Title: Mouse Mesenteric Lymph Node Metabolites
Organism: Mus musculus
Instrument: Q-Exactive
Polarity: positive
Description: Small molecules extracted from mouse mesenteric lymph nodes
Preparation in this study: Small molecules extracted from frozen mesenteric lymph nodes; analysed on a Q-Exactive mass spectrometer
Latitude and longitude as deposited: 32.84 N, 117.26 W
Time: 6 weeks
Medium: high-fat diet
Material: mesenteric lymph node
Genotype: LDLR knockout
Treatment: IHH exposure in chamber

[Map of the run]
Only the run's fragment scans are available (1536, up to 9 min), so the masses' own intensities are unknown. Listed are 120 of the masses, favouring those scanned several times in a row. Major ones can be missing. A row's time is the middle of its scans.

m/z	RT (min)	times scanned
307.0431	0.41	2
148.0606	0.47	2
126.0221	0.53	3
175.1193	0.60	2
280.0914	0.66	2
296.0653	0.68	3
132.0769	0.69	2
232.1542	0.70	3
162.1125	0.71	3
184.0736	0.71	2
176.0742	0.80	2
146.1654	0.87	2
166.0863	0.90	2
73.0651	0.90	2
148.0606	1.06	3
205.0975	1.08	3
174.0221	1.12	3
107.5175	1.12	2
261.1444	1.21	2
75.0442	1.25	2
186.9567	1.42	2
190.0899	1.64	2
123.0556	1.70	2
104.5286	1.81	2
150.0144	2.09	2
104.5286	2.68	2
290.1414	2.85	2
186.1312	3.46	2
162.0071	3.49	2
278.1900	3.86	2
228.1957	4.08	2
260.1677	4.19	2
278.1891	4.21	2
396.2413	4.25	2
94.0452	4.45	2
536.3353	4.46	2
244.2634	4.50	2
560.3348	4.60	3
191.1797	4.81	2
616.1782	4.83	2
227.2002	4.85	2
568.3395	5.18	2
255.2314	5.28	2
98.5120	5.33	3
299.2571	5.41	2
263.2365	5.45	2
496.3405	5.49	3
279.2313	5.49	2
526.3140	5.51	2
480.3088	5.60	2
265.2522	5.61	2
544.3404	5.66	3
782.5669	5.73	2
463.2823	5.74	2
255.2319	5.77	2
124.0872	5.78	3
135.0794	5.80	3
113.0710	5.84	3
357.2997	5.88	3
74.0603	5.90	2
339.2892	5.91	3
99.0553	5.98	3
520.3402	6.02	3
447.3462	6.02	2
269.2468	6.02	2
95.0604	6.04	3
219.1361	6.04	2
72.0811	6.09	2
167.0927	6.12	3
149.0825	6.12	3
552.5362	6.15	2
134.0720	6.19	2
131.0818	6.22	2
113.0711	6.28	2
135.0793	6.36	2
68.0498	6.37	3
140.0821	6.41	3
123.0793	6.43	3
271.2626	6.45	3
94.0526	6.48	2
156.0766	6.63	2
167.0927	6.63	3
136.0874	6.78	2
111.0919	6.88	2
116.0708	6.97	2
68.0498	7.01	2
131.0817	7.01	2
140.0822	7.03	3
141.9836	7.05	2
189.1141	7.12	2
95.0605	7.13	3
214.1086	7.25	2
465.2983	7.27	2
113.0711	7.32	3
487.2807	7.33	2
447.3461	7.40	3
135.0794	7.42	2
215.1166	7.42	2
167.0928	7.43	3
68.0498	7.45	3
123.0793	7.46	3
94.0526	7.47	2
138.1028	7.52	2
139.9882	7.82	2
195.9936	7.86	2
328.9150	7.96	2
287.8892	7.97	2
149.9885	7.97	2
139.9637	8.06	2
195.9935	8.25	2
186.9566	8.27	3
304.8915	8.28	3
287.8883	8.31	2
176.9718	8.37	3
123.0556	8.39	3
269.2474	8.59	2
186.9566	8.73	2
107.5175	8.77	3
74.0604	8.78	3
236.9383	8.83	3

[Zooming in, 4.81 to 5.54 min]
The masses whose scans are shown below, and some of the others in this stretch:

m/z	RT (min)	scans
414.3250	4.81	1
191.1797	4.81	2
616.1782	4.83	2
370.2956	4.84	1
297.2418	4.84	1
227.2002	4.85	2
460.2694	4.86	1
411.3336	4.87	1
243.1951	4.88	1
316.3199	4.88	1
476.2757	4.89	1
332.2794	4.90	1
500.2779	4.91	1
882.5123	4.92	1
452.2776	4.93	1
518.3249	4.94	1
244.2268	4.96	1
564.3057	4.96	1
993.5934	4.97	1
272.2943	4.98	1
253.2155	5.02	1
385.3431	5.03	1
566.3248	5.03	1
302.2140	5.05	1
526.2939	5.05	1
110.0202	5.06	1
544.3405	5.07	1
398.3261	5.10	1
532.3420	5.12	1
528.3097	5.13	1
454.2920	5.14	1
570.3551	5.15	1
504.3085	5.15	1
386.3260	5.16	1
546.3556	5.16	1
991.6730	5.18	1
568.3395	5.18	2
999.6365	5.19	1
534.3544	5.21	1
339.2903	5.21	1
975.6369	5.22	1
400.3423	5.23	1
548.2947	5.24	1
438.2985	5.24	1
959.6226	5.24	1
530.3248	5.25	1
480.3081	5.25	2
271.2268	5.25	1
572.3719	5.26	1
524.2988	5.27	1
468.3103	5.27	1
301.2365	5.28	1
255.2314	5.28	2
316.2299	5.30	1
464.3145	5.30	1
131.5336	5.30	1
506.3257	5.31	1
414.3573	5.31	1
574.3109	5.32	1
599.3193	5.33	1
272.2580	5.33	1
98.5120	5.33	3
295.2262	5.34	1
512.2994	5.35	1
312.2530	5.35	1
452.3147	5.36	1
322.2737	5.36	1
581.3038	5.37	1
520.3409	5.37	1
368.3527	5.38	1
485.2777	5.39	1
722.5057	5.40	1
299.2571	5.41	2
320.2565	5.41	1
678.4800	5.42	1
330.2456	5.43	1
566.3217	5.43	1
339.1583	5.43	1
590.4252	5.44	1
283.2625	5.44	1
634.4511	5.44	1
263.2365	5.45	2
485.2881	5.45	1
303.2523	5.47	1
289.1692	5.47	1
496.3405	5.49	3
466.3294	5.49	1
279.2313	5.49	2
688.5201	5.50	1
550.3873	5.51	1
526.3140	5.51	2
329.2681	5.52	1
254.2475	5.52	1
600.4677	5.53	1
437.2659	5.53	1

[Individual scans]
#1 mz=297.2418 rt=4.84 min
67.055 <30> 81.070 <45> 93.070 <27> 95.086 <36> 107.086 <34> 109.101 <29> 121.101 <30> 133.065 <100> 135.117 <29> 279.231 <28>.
Ion formula C18H33O3+; adduct and structure open. Confidence 1.00.
Assigned peaks:
  m/z 279.231 C18H31O2+ (loss of H2O)
  m/z 135.117 C10H15+
  m/z 133.065 C9H9O+
  m/z 121.101 C9H13+
  m/z 109.101 C8H13+
  m/z 107.086 C8H11+
  m/z 95.086 C7H11+
  m/z 93.070 C7H9+
  m/z 81.070 C6H9+
  m/z 67.055 C5H7+

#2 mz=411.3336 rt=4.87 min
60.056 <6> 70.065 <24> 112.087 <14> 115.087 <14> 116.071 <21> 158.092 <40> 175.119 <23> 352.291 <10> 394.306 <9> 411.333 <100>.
Tentatively the lipid FA 16:1 amide of arginine (C22H42N4O3, [M+H]+). Confidence 0.79.
Assigned peaks:
  m/z 411.333 C22H43N4O3+ precursor
  m/z 394.306 C22H40N3O3+ (loss of NH3)
  m/z 175.119 C6H15N4O2+
  m/z 158.092 C6H12N3O2+
  m/z 116.071 C5H10NO2+
  m/z 115.087 C5H11N2O+
  m/z 112.087 C5H10N3+
  m/z 70.065 C4H8N+

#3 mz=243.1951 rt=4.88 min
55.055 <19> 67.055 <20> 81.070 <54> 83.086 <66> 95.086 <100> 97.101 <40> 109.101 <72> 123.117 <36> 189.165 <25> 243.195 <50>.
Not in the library, but it fragments like FA 18:2;O offset by -54.0470 = -C4H6. Formula C14H26O3, [M+H]+. The link is tentative.
Assigned peaks:
  m/z 243.195 C14H27O3+ precursor
  m/z 189.165 C14H21+ (loss of 3 H2O)
  m/z 123.117 C9H15+
  m/z 109.101 C8H13+
  m/z 97.101 C7H13+
  m/z 95.086 C7H11+
  m/z 83.086 C6H11+
  m/z 81.070 C6H9+
  m/z 67.055 C5H7+
  m/z 55.055 C4H7+

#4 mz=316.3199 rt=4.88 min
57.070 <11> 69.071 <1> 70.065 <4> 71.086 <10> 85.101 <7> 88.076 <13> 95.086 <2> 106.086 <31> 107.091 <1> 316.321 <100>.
Level 3: related to the [M+H]+ ion of 2,2'-(Tetradecylimino)diethanol, CCCCCCCCCCCCCCN(CCO)CCO, with +CH2 (+14.0157 Da). Formula C19H41NO2, [M+H]+. The formula is firmer than the structure.
Assigned peaks:
  m/z 316.321 C19H42NO2+ precursor
  m/z 106.086 C4H12NO2+
  m/z 88.076 C4H10NO+
  m/z 85.101 C6H13+
  m/z 71.086 C5H11+
  m/z 70.065 C4H8N+
  m/z 69.071 C5H9+
  m/z 57.070 C4H9+

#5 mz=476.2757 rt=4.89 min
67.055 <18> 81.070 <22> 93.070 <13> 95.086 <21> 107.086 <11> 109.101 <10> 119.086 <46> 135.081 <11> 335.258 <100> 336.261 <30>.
[M+H]+ of LPE 18:3, C23H42NO7P (rule-based lipid annotation).
Assigned peaks:
  m/z 335.258 C21H35O3+
  m/z 135.081 C9H11O+
  m/z 119.086 C9H11+
  m/z 109.101 C8H13+
  m/z 107.086 C8H11+
  m/z 95.086 C7H11+
  m/z 93.070 C7H9+
  m/z 81.070 C6H9+
  m/z 67.055 C5H7+

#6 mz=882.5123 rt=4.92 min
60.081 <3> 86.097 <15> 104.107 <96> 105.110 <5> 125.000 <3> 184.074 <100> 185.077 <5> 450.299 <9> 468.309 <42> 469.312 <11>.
Fragments with one fitting formula: 104.107 C5H14NO+, 86.097 C5H12N+. Commonly read as 104.107 (choline), though other structures fit. No confident formula. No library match.

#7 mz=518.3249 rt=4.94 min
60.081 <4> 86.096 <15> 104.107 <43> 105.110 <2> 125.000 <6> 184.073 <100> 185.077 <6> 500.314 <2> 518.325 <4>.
Tentative composition C24H50NNaO7P+. Confidence 0.90. Likely class: Glycerophospholipids. Another ion of the same compound would help confirm this.
Assigned peaks:
  m/z 518.325 C24H50NNaO7P+ precursor
  m/z 104.107 C5H14NO+
  m/z 86.096 C5H12N+

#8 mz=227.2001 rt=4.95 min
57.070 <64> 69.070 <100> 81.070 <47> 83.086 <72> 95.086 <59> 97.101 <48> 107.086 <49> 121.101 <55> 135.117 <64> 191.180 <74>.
Ion formula C14H27O2+; adduct and structure open. Confidence 1.00.
Assigned peaks:
  m/z 191.180 C14H23+ (loss of 2 H2O)
  m/z 121.101 C9H13+
  m/z 107.086 C8H11+
  m/z 97.101 C7H13+
  m/z 95.086 C7H11+
  m/z 83.086 C6H11+
  m/z 81.070 C6H9+
  m/z 69.070 C5H9+
  m/z 57.070 C4H9+

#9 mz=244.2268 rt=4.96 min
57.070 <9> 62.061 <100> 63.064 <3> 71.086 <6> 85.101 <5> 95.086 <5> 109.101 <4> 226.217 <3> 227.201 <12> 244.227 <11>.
Neutral formula C14H29NO2 ([M+H]+); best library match N-lauroylethanolamine, SMILES CCCCCCCCCCCC(=O)NCCO. Shorthand NAE 12:0. Chain, branch and double-bond positions are not determined. Belongs to Organic nitrogen compounds > Organonitrogen compounds.
Assigned peaks:
  m/z 244.227 C14H30NO2+ precursor
  m/z 227.201 C14H27O2+ (loss of NH3)
  m/z 226.217 C14H28NO+ (loss of H2O)
  m/z 109.101 C8H13+
  m/z 95.086 C7H11+
  m/z 71.086 C5H11+
  m/z 62.061 C2H8NO+
  m/z 57.070 C4H9+

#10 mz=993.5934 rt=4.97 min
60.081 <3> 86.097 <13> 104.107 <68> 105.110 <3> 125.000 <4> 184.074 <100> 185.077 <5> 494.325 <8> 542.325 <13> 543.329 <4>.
Fragments with one fitting formula: 104.107 C5H14NO+, 86.097 C5H12N+. Commonly read as 104.107 (choline), though other structures fit. No confident formula. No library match.

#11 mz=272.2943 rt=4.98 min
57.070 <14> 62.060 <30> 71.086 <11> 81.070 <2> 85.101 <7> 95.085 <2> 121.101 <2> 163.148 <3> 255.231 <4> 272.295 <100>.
C17H38NO+; most likely C17H37NO as [M+H]+. No structure assigned. Confidence 0.94.
Assigned peaks:
  m/z 272.295 C17H38NO+ precursor
  m/z 95.085 C7H11+
  m/z 85.101 C6H13+
  m/z 81.070 C6H9+
  m/z 71.086 C5H11+
  m/z 62.060 C2H8NO+
  m/z 57.070 C4H9+

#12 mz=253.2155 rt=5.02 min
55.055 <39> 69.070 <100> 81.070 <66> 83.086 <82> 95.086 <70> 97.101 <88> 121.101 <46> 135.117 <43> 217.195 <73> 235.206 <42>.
Ion formula C16H29O2+; adduct and structure open. Confidence 1.00.
Assigned peaks:
  m/z 235.206 C16H27O+ (loss of H2O)
  m/z 217.195 C16H25+ (loss of 2 H2O)
  m/z 135.117 C10H15+
  m/z 121.101 C9H13+
  m/z 97.101 C7H13+
  m/z 95.086 C7H11+
  m/z 83.086 C6H11+
  m/z 81.070 C6H9+
  m/z 69.070 C5H9+
  m/z 55.055 C4H7+

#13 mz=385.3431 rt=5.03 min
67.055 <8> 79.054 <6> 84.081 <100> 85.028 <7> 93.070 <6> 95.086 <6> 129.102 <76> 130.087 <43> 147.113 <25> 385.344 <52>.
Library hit: Lys-C16:0; C22H44N2O3; [M+H]+; CCCCCCCCCCCCCCCC(=O)NC(CCCCN)C(=O)O. The isomer CCCCCCCCCCCCCCCC(=O)NCCCCC(N)C(=O)O fits about as well. (Carboxylic acids and derivatives).
Assigned peaks:
  m/z 385.344 C22H45N2O3+ precursor
  m/z 147.113 C6H15N2O2+
  m/z 130.087 C6H12NO2+
  m/z 129.102 C6H13N2O+
  m/z 95.086 C7H11+
  m/z 84.081 C5H10N+
  m/z 67.055 C5H7+

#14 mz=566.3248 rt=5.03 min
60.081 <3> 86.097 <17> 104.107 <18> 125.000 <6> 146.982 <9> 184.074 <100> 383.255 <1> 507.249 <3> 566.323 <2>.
Tentative composition C28H50NNaO7P+. Another ion of the same compound would help confirm this. Confidence 0.86.
Assigned peaks:
  m/z 566.323 C28H50NNaO7P+ precursor
  m/z 146.982 C2H5NaO4P+
  m/z 104.107 C5H14NO+
  m/z 86.097 C5H12N+

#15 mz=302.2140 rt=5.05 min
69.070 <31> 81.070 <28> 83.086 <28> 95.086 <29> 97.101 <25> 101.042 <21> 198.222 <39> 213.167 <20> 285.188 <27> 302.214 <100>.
C16H32NO2S+; most likely C16H31NO2S as [M+H]+. No structure assigned. Confidence 0.96.
Structure candidates for C16H31NO2S [M+H]+, most likely first:
  2-dodecyl-1,3-thiazolidine-4-carboxylic acid, CCCCCCCCCCCCC1NC(C(=O)O)CS1 (0.44)
  CCCCCCCCCCC(C)C1NC(C(=O)O)CS1 (in silico) (0.04)
  none of these (0.52)
Assigned peaks:
  m/z 302.214 C16H32NO2S+ precursor
  m/z 285.188 C16H29O2S+ (loss of NH3)
  m/z 213.167 C13H25S+ (loss of C3H7NO2)
  m/z 198.222 C13H28N+
  m/z 101.042 C5H9S+
  m/z 97.101 C7H13+
  m/z 95.086 C7H11+
  m/z 83.086 C6H11+
  m/z 81.070 C6H9+
  m/z 69.070 C5H9+

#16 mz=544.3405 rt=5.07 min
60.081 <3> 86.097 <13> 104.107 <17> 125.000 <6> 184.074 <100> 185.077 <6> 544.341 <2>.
LPC 20:4, C28H50NO7P, [M+H]+; lysophosphatidylcholine by its class-specific fragments.
Assigned peaks:
  m/z 544.341 C28H51NO7P+ precursor
  m/z 184.074 C5H15NO4P+
  m/z 125.000 C2H6O4P+
  m/z 104.107 C5H14NO+
  m/z 86.097 C5H12N+

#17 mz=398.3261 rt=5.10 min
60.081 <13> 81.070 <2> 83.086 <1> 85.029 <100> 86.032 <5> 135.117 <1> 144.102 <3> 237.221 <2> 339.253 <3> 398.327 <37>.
Ion formula C23H44NO4+; adduct and structure open. Confidence 1.00. Likely class: Fatty Acyls.
Assigned peaks:
  m/z 398.327 C23H44NO4+ precursor
  m/z 85.029 C4H5O2+
  m/z 60.081 C3H10N+

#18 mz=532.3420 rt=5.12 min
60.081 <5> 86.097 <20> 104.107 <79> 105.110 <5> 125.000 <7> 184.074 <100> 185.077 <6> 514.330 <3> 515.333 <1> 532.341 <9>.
lysophosphatidylcholine; LPC 19:3; C27H50NO7P; [M+H]+.
Assigned peaks:
  m/z 532.341 C27H51NO7P+ precursor
  m/z 184.074 C5H15NO4P+
  m/z 125.000 C2H6O4P+
  m/z 104.107 C5H14NO+
  m/z 86.097 C5H12N+
  m/z 60.081 C3H10N+

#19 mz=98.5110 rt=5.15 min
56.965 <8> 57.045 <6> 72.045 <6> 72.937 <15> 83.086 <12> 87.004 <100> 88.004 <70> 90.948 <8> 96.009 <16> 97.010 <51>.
No confident formula. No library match.

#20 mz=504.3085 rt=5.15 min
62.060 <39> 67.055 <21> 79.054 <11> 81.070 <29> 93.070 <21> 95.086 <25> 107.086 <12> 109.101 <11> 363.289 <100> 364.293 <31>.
Fragments are those of a lysophosphatidylethanolamine. Mass fits LPE 20:3, C25H46NO7P, as [M+H]+.
Assigned peaks:
  m/z 363.289 C23H39O3+
  m/z 109.101 C8H13+
  m/z 107.086 C8H11+
  m/z 95.086 C7H11+
  m/z 93.070 C7H9+
  m/z 81.070 C6H9+
  m/z 79.054 C6H7+
  m/z 67.055 C5H7+
  m/z 62.060 C2H8NO+

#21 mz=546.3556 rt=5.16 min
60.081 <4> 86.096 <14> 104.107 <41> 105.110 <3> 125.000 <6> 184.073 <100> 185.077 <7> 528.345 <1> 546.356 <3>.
Level 3: LPC 20:3 | C28H52NO7P | [M+H]+.
Assigned peaks:
  m/z 546.356 C28H53NO7P+ precursor
  m/z 184.073 C5H15NO4P+
  m/z 125.000 C2H6O4P+
  m/z 104.107 C5H14NO+
  m/z 86.096 C5H12N+

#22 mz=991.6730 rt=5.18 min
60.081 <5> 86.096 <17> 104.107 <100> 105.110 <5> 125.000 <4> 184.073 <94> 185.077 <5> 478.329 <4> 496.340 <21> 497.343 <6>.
Ion formula C48H101N2O14P2+; adduct and structure open. Confidence 0.98. Likely class: Glycerophospholipids.
Assigned peaks:
  m/z 184.073 C5H15NO4P+
  m/z 125.000 C2H6O4P+
  m/z 104.107 C5H14NO+
  m/z 86.096 C5H12N+
  m/z 60.081 C3H10N+

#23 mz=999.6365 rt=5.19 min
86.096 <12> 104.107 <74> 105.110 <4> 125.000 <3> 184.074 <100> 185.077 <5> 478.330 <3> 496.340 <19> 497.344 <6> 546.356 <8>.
Fragments with one fitting formula: 104.107 C5H14NO+, 86.096 C5H12N+. Commonly read as 104.107 (choline), though other structures fit. No confident formula. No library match.

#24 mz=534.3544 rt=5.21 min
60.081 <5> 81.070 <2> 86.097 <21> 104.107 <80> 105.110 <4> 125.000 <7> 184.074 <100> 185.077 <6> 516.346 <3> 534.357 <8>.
[M+H]+ of LPC 19:2, C27H52NO7P (rule-based lipid annotation).
Assigned peaks:
  m/z 534.357 C27H53NO7P+ precursor
  m/z 184.074 C5H15NO4P+
  m/z 125.000 C2H6O4P+
  m/z 104.107 C5H14NO+
  m/z 86.097 C5H12N+
  m/z 60.081 C3H10N+

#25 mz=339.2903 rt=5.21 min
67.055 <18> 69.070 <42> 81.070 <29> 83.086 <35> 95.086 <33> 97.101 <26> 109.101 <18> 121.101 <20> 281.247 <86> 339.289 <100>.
Ion formula C21H39O3+; adduct and structure open. Confidence 1.00.
Assigned peaks:
  m/z 339.289 C21H39O3+ precursor
  m/z 281.247 C18H33O2+ (loss of C3H6O)
  m/z 121.101 C9H13+
  m/z 109.101 C8H13+
  m/z 97.101 C7H13+
  m/z 95.086 C7H11+
  m/z 83.086 C6H11+
  m/z 81.070 C6H9+
  m/z 69.070 C5H9+
  m/z 67.055 C5H7+

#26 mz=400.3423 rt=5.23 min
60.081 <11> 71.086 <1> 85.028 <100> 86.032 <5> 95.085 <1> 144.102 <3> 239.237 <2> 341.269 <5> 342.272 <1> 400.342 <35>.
Ion formula C23H46NO4+; adduct and structure open. Confidence 1.00. Likely class: Fatty Acyls.
Assigned peaks:
  m/z 400.342 C23H46NO4+ precursor
  m/z 341.269 C20H37O4+ (loss of C3H9N)
  m/z 85.028 C4H5O2+
  m/z 60.081 C3H10N+

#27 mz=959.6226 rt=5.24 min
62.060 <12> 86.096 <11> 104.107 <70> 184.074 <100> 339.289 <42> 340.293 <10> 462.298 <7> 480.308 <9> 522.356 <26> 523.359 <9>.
Fragments with one fitting formula: 104.107 C5H14NO+, 86.096 C5H12N+, 62.060 C2H8NO+. Commonly read as 104.107 (choline), though other structures fit. No confident formula. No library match.

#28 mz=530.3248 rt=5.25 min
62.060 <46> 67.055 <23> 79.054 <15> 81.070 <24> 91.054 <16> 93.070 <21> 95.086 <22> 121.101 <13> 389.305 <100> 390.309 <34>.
Ion formula C27H49NO7P+; adduct and structure open. Confidence 1.00. Likely class: Glycerophospholipids.
Assigned peaks:
  m/z 389.305 C25H41O3+
  m/z 121.101 C9H13+
  m/z 95.086 C7H11+
  m/z 93.070 C7H9+
  m/z 91.054 C7H7+
  m/z 81.070 C6H9+
  m/z 79.054 C6H7+
  m/z 67.055 C5H7+
  m/z 62.060 C2H8NO+

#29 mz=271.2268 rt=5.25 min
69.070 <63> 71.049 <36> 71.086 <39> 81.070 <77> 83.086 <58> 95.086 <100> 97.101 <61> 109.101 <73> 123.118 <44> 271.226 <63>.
C16H31O3+; most likely C16H30O3 as [M+H]+. No structure assigned. Confidence 0.92. Likely class: Fatty Acyls.
Assigned peaks:
  m/z 271.226 C16H31O3+ precursor
  m/z 109.101 C8H13+
  m/z 97.101 C7H13+
  m/z 95.086 C7H11+
  m/z 83.086 C6H11+
  m/z 81.070 C6H9+
  m/z 71.086 C5H11+
  m/z 71.049 C4H7O+
  m/z 69.070 C5H9+

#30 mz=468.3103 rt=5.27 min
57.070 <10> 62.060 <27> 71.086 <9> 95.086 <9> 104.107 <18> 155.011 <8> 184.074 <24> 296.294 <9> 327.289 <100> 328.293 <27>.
Ion formula C22H47NO7P+; adduct and structure open. Confidence 1.00. Likely class: Glycerophospholipids.
Assigned peaks:
  m/z 327.289 C20H39O3+
  m/z 296.294 C19H38NO+
  m/z 184.074 C5H15NO4P+
  m/z 155.011 C3H8O5P+
  m/z 104.107 C5H14NO+
  m/z 95.086 C7H11+
  m/z 71.086 C5H11+
  m/z 62.060 C2H8NO+
  m/z 57.070 C4H9+

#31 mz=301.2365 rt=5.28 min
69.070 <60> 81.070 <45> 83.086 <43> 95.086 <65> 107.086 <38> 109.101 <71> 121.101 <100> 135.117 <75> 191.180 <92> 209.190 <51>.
Tentatively the lipid MG 14:1 (C17H32O4, [M+H]+). Confidence 0.56.
Assigned peaks:
  m/z 209.190 C14H25O+ (loss of C3H8O3)
  m/z 191.180 C14H23+
  m/z 135.117 C10H15+
  m/z 121.101 C9H13+
  m/z 109.101 C8H13+
  m/z 107.086 C8H11+
  m/z 95.086 C7H11+
  m/z 83.086 C6H11+
  m/z 81.070 C6H9+
  m/z 69.070 C5H9+

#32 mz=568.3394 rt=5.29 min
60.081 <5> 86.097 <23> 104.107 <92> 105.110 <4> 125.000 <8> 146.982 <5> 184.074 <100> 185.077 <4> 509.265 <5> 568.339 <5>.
Comes out with scan 21, and together they fit one molecule, C28H52NO7P, as [M+H]+ there and [M+Na]+ here. From this scan alone: Tentatively the lipid LPC 22:6 (C30H50NO7P, [M+H]+). Confidence 0.56.
Assigned peaks:
  m/z 568.339 C30H51NO7P+ precursor
  m/z 509.265 C27H42O7P+ (loss of C3H9N)
  m/z 184.074 C5H15NO4P+
  m/z 125.000 C2H6O4P+
  m/z 104.107 C5H14NO+
  m/z 86.097 C5H12N+
  m/z 60.081 C3H10N+

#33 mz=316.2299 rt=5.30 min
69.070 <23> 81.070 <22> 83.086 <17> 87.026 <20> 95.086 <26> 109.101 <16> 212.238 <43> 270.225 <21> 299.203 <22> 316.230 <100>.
C17H34NO2S+; most likely C17H33NO2S as [M+H]+. No structure assigned. Confidence 0.96. Likely class: Carboxylic acids and derivatives.
Structure candidates for C17H33NO2S [M+H]+, most likely first:
  2-tridecyl-1,3-thiazolidine-4-carboxylic acid, CCCCCCCCCCCCCC1NC(C(=O)O)CS1 (0.42)
  none of these (0.58)
Assigned peaks:
  m/z 316.230 C17H34NO2S+ precursor
  m/z 299.203 C17H31O2S+ (loss of NH3)
  m/z 270.225 C16H32NS+ (loss of CH2O2)
  m/z 212.238 C14H30N+
  m/z 109.101 C8H13+
  m/z 95.086 C7H11+
  m/z 87.026 C4H7S+
  m/z 83.086 C6H11+
  m/z 81.070 C6H9+
  m/z 69.070 C5H9+

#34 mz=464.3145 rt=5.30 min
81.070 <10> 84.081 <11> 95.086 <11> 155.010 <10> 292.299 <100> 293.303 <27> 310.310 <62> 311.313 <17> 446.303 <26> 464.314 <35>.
C23H47NO6P+; most likely C23H46NO6P as [M+H]+. No structure assigned. Confidence 0.97.
Structure candidates for C23H46NO6P [M+H]+, most likely first:
  CCCCCC=CCC=CCCCCCCCCNCCOP(=O)(O)OCC(O)CO (in silico) (0.13)
  none of these (0.87)
Assigned peaks:
  m/z 464.314 C23H47NO6P+ precursor
  m/z 446.303 C23H45NO5P+ (loss of H2O)
  m/z 310.310 C20H40NO+
  m/z 292.299 C20H38N+
  m/z 155.010 C3H8O5P+
  m/z 95.086 C7H11+
  m/z 84.081 C5H10N+
  m/z 81.070 C6H9+

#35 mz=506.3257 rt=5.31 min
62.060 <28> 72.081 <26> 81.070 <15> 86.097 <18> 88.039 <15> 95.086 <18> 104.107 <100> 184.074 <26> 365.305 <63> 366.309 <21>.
Ion formula C25H49NO7P+; adduct and structure open. Confidence 1.00. Likely class: Glycerophospholipids.
Assigned peaks:
  m/z 365.305 C23H41O3+
  m/z 184.074 C5H15NO4P+
  m/z 104.107 C5H14NO+
  m/z 95.086 C7H11+
  m/z 88.039 C3H6NO2+
  m/z 86.097 C5H12N+
  m/z 81.070 C6H9+
  m/z 72.081 C4H10N+
  m/z 62.060 C2H8NO+

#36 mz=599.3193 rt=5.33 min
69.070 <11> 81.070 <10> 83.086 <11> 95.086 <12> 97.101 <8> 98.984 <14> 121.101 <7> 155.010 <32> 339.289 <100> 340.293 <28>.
Lipid LPI 18:1 (C27H51O12P, [M+H]+); chains and positions are not fixed. Confidence 0.95.
Assigned peaks:
  m/z 339.289 C21H39O3+
  m/z 155.010 C3H8O5P+
  m/z 121.101 C9H13+
  m/z 98.984 H4O4P+
  m/z 97.101 C7H13+
  m/z 95.086 C7H11+
  m/z 83.086 C6H11+
  m/z 81.070 C6H9+
  m/z 69.070 C5H9+

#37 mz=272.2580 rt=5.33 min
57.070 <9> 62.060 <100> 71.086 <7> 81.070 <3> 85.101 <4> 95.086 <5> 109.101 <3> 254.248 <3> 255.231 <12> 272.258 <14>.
[M+H]+, C16H33NO2, O=C(CCCCCCCCCCCCC)NCCO, Myristoyl Ethanolamide [level 2] Chain isomers are possible.
Assigned peaks:
  m/z 272.258 C16H34NO2+ precursor
  m/z 254.248 C16H32NO+ (loss of H2O)
  m/z 95.086 C7H11+
  m/z 85.101 C6H13+
  m/z 81.070 C6H9+
  m/z 71.086 C5H11+
  m/z 62.060 C2H8NO+
  m/z 57.070 C4H9+

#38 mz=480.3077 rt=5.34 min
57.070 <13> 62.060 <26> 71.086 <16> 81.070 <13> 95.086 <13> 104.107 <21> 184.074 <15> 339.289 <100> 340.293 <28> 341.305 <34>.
Ion formula C23H47NO7P+; adduct and structure open. Confidence 1.00. Likely class: Glycerophospholipids.
Assigned peaks:
  m/z 341.305 C21H41O3+
  m/z 339.289 C21H39O3+
  m/z 184.074 C5H15NO4P+
  m/z 104.107 C5H14NO+
  m/z 95.086 C7H11+
  m/z 81.070 C6H9+
  m/z 71.086 C5H11+
  m/z 62.060 C2H8NO+
  m/z 57.070 C4H9+

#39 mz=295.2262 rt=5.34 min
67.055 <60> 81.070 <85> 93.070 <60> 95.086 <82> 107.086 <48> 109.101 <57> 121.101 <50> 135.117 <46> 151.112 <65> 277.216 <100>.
Ion formula C18H31O3+; adduct and structure open. Confidence 1.00.
Assigned peaks:
  m/z 277.216 C18H29O2+ (loss of H2O)
  m/z 151.112 C10H15O+
  m/z 135.117 C10H15+
  m/z 121.101 C9H13+
  m/z 109.101 C8H13+
  m/z 107.086 C8H11+
  m/z 95.086 C7H11+
  m/z 93.070 C7H9+
  m/z 81.070 C6H9+
  m/z 67.055 C5H7+

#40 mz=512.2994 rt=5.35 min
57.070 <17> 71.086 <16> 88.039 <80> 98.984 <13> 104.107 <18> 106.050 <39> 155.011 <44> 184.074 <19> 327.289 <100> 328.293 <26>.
Tentatively the lipid LPS 17:0 (C23H46NO9P, [M+H]+). Confidence 0.58.
Assigned peaks:
  m/z 327.289 C20H39O3+
  m/z 184.074 C5H15NO4P+
  m/z 155.011 C3H8O5P+
  m/z 106.050 C3H8NO3+
  m/z 104.107 C5H14NO+
  m/z 98.984 H4O4P+
  m/z 88.039 C3H6NO2+
  m/z 71.086 C5H11+
  m/z 57.070 C4H9+

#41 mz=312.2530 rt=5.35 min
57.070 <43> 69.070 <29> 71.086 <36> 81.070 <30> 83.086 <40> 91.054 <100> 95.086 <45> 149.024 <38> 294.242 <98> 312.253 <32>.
Ion formula C18H34NO3+; adduct and structure open. Confidence 0.97.
Assigned peaks:
  m/z 312.253 C18H34NO3+ precursor
  m/z 294.242 C18H32NO2+ (loss of H2O)
  m/z 95.086 C7H11+
  m/z 91.054 C7H7+
  m/z 83.086 C6H11+
  m/z 81.070 C6H9+
  m/z 71.086 C5H11+
  m/z 69.070 C5H9+
  m/z 57.070 C4H9+

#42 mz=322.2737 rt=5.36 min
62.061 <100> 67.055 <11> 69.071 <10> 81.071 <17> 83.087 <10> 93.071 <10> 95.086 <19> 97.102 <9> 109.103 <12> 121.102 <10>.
Tentatively the lipid NAE 18:3 (C20H35NO2, [M+H]+). Confidence 0.95.
Assigned peaks:
  m/z 121.102 C9H13+
  m/z 97.102 C7H13+
  m/z 95.086 C7H11+
  m/z 93.071 C7H9+
  m/z 83.087 C6H11+
  m/z 81.071 C6H9+
  m/z 69.071 C5H9+
  m/z 67.055 C5H7+
  m/z 62.061 C2H8NO+

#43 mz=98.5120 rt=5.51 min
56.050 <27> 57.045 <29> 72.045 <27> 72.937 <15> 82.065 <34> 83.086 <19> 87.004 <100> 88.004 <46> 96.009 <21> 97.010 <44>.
No confident formula. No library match.

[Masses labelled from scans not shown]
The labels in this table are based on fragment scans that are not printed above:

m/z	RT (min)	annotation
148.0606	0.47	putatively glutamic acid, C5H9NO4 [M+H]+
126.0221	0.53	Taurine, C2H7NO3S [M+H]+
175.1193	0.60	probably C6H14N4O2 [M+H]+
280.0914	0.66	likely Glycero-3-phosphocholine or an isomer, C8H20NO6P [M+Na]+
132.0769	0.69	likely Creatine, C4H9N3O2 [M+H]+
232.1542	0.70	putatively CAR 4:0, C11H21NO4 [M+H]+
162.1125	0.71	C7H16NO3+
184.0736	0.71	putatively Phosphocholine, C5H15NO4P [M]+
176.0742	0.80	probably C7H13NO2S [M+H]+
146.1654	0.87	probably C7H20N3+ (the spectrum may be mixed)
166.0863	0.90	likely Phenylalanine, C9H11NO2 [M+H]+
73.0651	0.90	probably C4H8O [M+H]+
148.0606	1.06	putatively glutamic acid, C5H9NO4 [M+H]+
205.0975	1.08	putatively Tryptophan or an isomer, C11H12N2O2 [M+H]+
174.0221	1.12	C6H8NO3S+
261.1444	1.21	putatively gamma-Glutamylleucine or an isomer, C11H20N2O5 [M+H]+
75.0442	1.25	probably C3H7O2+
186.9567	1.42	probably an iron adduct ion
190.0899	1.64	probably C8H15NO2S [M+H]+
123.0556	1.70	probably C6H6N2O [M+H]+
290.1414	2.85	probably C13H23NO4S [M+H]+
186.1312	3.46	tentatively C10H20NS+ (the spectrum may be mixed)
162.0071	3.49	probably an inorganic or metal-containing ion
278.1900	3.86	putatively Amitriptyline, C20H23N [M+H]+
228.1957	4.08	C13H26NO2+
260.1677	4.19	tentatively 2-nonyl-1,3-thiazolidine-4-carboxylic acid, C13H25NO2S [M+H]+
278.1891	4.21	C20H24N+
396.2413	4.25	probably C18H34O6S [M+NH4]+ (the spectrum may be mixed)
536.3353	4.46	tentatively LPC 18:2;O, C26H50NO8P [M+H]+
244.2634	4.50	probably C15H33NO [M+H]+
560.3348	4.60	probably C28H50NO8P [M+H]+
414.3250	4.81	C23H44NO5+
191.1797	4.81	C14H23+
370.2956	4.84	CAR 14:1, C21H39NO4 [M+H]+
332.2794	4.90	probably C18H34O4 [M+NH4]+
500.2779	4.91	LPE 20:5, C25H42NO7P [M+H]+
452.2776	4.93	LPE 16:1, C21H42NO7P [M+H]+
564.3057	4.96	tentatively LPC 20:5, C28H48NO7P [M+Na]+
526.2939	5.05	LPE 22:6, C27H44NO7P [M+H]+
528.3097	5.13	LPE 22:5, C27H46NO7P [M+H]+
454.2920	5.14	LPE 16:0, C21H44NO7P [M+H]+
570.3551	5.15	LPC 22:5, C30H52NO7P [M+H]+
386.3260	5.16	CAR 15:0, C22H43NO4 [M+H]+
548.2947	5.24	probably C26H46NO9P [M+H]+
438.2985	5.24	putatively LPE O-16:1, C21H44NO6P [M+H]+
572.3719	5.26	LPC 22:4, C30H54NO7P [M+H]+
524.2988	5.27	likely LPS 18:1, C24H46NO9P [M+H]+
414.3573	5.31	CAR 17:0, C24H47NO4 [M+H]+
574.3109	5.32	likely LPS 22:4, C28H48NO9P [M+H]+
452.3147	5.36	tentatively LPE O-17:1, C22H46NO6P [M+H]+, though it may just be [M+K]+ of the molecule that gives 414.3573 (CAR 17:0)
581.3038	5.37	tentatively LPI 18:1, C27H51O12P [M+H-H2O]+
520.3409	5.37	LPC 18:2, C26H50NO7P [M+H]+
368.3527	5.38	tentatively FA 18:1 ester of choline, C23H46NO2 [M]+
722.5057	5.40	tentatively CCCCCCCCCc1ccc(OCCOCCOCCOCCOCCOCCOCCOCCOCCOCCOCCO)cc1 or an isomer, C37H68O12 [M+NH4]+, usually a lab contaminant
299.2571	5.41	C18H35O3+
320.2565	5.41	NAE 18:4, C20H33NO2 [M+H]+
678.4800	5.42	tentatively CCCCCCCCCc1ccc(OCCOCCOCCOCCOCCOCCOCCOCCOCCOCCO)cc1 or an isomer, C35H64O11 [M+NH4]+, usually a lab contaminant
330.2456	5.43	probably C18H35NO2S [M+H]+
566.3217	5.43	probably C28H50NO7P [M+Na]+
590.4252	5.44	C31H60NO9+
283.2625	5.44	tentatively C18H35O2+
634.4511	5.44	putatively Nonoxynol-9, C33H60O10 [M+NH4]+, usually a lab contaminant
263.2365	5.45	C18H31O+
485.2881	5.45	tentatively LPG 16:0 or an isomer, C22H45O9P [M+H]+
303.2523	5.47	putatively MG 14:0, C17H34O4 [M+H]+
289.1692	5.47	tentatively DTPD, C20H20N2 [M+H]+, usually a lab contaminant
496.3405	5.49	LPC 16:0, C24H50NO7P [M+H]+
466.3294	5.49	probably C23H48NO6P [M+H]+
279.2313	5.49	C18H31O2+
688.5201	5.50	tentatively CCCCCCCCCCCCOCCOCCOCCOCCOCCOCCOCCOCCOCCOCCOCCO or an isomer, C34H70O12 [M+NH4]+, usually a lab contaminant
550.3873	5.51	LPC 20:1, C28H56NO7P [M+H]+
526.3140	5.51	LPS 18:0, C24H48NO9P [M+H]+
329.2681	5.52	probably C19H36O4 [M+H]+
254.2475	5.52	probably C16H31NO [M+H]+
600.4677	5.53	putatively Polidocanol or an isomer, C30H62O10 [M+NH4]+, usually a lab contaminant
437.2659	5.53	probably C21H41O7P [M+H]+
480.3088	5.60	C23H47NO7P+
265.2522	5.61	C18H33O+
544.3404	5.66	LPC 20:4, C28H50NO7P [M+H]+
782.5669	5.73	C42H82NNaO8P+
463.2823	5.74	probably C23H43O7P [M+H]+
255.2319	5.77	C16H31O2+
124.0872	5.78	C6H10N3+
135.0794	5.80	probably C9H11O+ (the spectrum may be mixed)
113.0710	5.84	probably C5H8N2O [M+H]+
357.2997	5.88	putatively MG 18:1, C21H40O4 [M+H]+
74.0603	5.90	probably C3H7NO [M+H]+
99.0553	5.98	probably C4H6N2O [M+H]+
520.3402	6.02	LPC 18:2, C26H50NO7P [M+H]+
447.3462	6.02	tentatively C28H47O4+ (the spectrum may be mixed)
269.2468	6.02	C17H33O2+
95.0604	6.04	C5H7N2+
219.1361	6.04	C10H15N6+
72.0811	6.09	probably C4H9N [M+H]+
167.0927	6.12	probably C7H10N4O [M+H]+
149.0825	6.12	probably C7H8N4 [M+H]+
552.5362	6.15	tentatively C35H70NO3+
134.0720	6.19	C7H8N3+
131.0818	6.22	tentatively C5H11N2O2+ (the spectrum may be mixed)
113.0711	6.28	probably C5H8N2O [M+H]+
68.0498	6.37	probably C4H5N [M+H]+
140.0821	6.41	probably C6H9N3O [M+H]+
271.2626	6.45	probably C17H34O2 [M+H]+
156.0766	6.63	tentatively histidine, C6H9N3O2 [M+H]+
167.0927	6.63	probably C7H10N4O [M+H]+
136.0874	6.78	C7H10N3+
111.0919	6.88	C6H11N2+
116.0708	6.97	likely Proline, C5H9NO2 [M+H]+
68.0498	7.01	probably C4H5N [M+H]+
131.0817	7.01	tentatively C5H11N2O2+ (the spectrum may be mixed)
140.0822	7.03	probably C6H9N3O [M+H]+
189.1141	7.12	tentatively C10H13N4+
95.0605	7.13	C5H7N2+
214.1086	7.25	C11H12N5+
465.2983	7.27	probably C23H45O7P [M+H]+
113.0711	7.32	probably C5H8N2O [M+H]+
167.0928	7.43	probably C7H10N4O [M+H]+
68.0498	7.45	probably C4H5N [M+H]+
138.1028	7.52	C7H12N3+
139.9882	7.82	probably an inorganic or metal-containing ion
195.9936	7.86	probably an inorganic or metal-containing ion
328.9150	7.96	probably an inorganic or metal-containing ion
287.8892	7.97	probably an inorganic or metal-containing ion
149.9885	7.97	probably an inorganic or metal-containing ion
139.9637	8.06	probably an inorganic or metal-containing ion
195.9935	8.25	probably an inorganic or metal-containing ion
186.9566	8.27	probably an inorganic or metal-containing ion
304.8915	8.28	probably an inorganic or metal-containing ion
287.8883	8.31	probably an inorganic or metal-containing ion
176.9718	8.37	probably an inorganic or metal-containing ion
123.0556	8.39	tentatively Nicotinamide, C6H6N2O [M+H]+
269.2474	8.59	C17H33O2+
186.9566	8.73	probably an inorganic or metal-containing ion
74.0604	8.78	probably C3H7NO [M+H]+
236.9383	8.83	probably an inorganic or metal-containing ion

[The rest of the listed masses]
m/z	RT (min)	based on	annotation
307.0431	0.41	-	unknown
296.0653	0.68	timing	probably [M+K]+ of the molecule that gives 280.0914 (likely Glycero-3-phosphocholine or an isomer)
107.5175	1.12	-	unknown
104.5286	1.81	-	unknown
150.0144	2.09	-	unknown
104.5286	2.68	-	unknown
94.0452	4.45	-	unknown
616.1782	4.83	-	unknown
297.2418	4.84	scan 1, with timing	probably [M+H-H2O]+ of the molecule that gives 332.2794 (C18H34O4)
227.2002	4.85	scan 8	C14H27O2+
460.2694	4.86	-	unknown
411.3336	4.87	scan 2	tentatively FA 16:1 amide of arginine, C22H42N4O3 [M+H]+
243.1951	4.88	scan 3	probably C14H26O3 [M+H]+
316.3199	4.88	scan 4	probably C19H41NO2 [M+H]+
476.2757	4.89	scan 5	LPE 18:3, C23H42NO7P [M+H]+
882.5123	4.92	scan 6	unknown
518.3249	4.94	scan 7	tentatively C24H50NNaO7P+
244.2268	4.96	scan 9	putatively N-lauroylethanolamine or an isomer, C14H29NO2 [M+H]+
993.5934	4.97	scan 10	unknown
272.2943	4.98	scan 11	probably C17H37NO [M+H]+
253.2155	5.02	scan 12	C16H29O2+
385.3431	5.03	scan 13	putatively Lys-C16:0 or an isomer, C22H44N2O3 [M+H]+
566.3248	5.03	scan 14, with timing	probably [M+Na]+ of the molecule that gives 544.3405 (LPC 20:4)
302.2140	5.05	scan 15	probably C16H31NO2S [M+H]+
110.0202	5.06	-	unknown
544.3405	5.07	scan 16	LPC 20:4, C28H50NO7P [M+H]+
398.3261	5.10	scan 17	C23H44NO4+
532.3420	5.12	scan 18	LPC 19:3, C27H50NO7P [M+H]+
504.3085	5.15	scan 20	LPE 20:3, C25H46NO7P [M+H]+
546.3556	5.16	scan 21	LPC 20:3, C28H52NO7P [M+H]+
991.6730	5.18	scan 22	C48H101N2O14P2+
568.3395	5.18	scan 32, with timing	tentatively LPC 22:6, C30H50NO7P [M+H]+, though it may just be [M+Na]+ of the molecule that gives 546.3556 (LPC 20:3)
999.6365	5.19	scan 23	unknown
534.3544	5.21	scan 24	LPC 19:2, C27H52NO7P [M+H]+
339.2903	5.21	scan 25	C21H39O3+
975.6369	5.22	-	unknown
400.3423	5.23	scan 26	C23H46NO4+
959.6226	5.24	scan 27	unknown
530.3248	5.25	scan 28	C27H49NO7P+
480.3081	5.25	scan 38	C23H47NO7P+
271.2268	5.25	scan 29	probably C16H30O3 [M+H]+
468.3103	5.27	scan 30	C22H47NO7P+
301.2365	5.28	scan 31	tentatively MG 14:1, C17H32O4 [M+H]+
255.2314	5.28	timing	probably [M+H-NH3]+ of the molecule that gives 272.2580 (putatively Myristoyl Ethanolamide or an isomer)
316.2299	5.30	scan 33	probably C17H33NO2S [M+H]+
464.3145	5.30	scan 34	probably C23H46NO6P [M+H]+
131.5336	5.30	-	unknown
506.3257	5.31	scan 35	C25H49NO7P+
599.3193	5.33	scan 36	LPI 18:1, C27H51O12P [M+H]+
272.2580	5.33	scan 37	putatively Myristoyl Ethanolamide or an isomer, C16H33NO2 [M+H]+
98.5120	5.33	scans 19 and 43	unknown
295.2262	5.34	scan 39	C18H31O3+
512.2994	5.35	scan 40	tentatively LPS 17:0, C23H46NO9P [M+H]+
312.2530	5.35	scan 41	C18H34NO3+
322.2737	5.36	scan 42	tentatively NAE 18:3, C20H35NO2 [M+H]+
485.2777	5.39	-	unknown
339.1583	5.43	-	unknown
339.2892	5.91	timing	probably [M+H-H2O]+ of the molecule that gives 357.2997 (putatively MG 18:1)
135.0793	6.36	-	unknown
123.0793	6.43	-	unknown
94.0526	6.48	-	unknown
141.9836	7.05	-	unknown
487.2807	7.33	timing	probably [M+Na]+ of the molecule that gives 465.2983 (C23H45O7P)
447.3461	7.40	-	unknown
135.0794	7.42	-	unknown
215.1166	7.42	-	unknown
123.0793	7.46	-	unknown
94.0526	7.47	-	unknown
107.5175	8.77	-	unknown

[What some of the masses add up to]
- At 0.66 min, 2 masses probably come from one molecule, likely Glycero-3-phosphocholine or an isomer (C8H20NO6P): 280.0914 [M+Na]+ and 296.0653 [M+K]+.
- At 4.90 min, 2 masses probably come from one molecule, C18H34O4: 332.2794 [M+NH4]+ and 297.2418 [M+H-H2O]+.
- At 5.07 min, 2 masses probably come from one molecule, LPC 20:4 (C28H50NO7P): 544.3405 [M+H]+ and 566.3248 [M+Na]+.
- At 5.33 min, 2 masses probably come from one molecule, putatively Myristoyl Ethanolamide or an isomer (C16H33NO2): 272.2580 [M+H]+ and 255.2314 [M+H-NH3]+.
- At 5.88 min, 2 masses probably come from one molecule, putatively MG 18:1 (C21H40O4): 357.2997 [M+H]+ and 339.2892 [M+H-H2O]+.
- At 7.27 min, 2 masses probably come from one molecule, C23H45O7P: 465.2983 [M+H]+ and 487.2807 [M+Na]+.